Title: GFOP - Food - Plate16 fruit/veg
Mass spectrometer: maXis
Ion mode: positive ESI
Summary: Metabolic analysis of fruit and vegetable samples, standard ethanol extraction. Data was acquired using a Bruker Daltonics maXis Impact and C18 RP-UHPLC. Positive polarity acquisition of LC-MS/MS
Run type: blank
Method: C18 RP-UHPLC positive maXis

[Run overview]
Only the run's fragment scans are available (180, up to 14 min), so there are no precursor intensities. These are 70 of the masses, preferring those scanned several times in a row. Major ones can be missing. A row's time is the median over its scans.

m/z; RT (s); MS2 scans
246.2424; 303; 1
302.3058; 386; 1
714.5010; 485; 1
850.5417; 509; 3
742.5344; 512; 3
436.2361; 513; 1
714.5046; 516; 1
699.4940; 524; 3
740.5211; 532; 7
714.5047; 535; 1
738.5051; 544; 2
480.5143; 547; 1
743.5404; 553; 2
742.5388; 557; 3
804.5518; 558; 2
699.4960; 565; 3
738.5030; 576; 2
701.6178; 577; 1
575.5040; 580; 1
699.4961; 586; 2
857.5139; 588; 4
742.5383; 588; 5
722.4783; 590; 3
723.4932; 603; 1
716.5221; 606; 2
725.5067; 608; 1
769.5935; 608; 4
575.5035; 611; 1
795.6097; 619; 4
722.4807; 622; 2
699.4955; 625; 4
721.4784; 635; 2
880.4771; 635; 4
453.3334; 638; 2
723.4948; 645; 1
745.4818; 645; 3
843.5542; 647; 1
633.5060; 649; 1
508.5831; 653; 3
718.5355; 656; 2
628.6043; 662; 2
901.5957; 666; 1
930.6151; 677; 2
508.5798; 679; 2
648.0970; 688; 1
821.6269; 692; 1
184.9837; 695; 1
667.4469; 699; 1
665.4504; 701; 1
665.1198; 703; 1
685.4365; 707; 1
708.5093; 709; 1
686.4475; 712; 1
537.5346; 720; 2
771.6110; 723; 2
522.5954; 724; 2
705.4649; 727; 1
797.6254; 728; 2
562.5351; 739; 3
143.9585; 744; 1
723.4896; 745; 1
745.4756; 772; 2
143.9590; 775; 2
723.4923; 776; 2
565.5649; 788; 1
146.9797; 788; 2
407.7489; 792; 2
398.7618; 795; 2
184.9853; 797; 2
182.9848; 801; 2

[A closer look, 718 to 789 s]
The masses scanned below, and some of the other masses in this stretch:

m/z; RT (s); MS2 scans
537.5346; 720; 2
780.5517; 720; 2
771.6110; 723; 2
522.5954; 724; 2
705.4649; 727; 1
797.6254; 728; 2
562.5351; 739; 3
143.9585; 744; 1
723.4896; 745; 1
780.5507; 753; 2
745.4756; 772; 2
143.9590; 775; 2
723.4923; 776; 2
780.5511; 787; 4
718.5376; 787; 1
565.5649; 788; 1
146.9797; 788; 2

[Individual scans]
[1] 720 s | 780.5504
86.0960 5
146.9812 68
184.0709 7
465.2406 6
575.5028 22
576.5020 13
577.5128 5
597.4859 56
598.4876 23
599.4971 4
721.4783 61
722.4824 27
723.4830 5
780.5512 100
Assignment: Ion C42H80NNaO8P+, likely [M+Na]+ of C42H80NO8P; structure open. Estimated probability 0.74. Likely class: Glycerophospholipids.
Assigned peaks: 86.0960 C5H12N+; 146.9812 C2H5NaO4P+; 721.4783 C39H71NaO8P+; 780.5512 precursor

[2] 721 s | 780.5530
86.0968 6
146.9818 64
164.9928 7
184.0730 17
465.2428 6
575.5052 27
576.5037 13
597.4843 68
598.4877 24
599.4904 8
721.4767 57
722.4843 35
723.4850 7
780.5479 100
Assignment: Ion C42H80NNaO8P+, likely [M+Na]+ of C42H80NO8P; structure open. Estimated probability 0.74. Likely class: Glycerophospholipids.
Assigned peaks: 86.0968 C5H12N+; 146.9818 C2H5NaO4P+; 164.9928 C2H7NaO5P+; 721.4767 C39H71NaO8P+; 722.4843 C39H72NaO8P+•; 780.5479 precursor

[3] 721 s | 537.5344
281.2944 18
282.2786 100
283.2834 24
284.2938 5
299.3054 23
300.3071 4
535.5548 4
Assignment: [M+H]+ of C34H68N2O2; a weak lead is N-[2-(hexadecanoylamino)ethyl]hexadecanamide, CCCCCCCCCCCCCCCC(=O)NCCNC(=O)CCCCCCCCCCCCCCC or something close to it. Estimated probability 0.68. Likely class: Fatty Acyls.
Assigned peaks: 281.2944 C18H37N2+; 282.2786 C18H36NO+; 284.2938 C18H38NO+; 299.3054 C18H39N2O+

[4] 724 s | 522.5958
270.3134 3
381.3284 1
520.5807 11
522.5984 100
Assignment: Composition C36H76N+; not identified further.

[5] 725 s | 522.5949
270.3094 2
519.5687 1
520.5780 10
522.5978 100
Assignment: Composition C36H76N+; not identified further. This scan alone may not settle the call.

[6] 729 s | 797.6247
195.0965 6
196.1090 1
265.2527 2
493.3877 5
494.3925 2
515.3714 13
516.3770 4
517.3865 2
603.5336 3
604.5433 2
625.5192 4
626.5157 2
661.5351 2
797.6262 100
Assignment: Tentative composition C48H86NaO7+.
Assigned peaks: 265.2527 C18H33O+; 604.5433 C39H72O4+•; 661.5351 C39H74NaO6+; 797.6262 precursor

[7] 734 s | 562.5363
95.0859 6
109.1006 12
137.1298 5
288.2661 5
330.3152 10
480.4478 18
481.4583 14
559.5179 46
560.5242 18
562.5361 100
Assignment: Fragments with one fitting formula: 109.1006 C8H13+, 95.0859 C7H11+.

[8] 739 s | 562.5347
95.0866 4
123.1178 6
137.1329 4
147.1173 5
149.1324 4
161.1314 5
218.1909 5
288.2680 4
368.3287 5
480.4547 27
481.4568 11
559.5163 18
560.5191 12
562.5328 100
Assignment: Tentative composition C40H68N+.

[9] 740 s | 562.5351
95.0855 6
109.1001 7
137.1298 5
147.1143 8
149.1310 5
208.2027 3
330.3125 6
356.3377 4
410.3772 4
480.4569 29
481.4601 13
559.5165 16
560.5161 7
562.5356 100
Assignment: Fragments with one fitting formula: 95.0855 C7H11+.

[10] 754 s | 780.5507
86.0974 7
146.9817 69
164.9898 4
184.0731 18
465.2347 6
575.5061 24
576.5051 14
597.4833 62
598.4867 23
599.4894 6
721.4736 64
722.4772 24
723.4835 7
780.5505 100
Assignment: Ion C42H80NNaO8P+, likely [M+Na]+ of C42H80NO8P; structure open. Estimated probability 0.74. Likely class: Glycerophospholipids.
Assigned peaks: 146.9817 C2H5NaO4P+; 465.2347 C23H39NaO6P+; 721.4736 C39H71NaO8P+; 780.5505 precursor

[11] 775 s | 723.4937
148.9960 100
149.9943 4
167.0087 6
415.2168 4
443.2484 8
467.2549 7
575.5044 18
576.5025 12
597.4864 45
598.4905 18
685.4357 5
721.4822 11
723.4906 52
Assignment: Composition C39H73NaO8P+; not identified further.

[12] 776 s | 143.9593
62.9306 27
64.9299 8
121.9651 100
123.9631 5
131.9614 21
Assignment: Reads as inorganic or metal-containing ion. Estimated probability 0.80.

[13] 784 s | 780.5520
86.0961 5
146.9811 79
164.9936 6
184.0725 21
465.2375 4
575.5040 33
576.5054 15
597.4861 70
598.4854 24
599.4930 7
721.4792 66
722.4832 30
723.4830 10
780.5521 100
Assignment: Ion C42H80NNaO8P+, likely [M+Na]+ of C42H80NO8P; structure open. Estimated probability 0.74. Likely class: Glycerophospholipids.
Assigned peaks: 86.0961 C5H12N+; 146.9811 C2H5NaO4P+; 465.2375 C23H39NaO6P+; 575.5040 C37H67O4+; 721.4792 C39H71NaO8P+; 780.5521 precursor

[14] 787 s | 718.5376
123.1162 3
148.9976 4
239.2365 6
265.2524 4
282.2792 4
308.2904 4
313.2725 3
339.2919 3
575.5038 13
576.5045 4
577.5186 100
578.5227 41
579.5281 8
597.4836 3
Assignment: phosphatidylethanolamine; PE 34:1; C39H76NO8P; [M+H]+. Only the total of carbons and double bonds is known.
Assigned peaks: 239.2365 C16H31O+; 265.2524 C18H33O+; 282.2792 C18H36NO+; 575.5038 C37H67O4+; 577.5186 C37H69O4+

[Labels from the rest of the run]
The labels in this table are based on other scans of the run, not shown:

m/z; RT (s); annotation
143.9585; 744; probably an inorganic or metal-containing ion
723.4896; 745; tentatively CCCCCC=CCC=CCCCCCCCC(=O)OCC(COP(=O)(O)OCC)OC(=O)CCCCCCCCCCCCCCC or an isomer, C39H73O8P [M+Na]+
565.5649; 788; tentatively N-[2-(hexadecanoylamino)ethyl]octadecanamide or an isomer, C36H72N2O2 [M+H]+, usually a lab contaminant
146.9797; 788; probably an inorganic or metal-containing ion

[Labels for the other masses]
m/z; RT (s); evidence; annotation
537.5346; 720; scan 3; tentatively N-[2-(hexadecanoylamino)ethyl]hexadecanamide or an isomer, C34H68N2O2 [M+H]+, usually a lab contaminant
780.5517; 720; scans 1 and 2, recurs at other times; probably C42H80NO8P [M+Na]+ (perhaps background, or a peak's tail)
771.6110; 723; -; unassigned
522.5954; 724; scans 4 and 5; probably C36H76N+
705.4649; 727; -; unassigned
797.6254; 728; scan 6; tentatively C48H86NaO7+
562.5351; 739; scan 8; tentatively C40H68N+
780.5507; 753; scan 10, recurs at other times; probably C42H80NO8P [M+Na]+ (perhaps background, or a peak's tail)
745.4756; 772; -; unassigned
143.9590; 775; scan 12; probably an inorganic or metal-containing ion
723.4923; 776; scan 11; probably C39H73NaO8P+
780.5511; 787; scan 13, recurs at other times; probably C42H80NO8P [M+Na]+ (perhaps background, or a peak's tail)
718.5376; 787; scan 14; PE 34:1, C39H76NO8P [M+H]+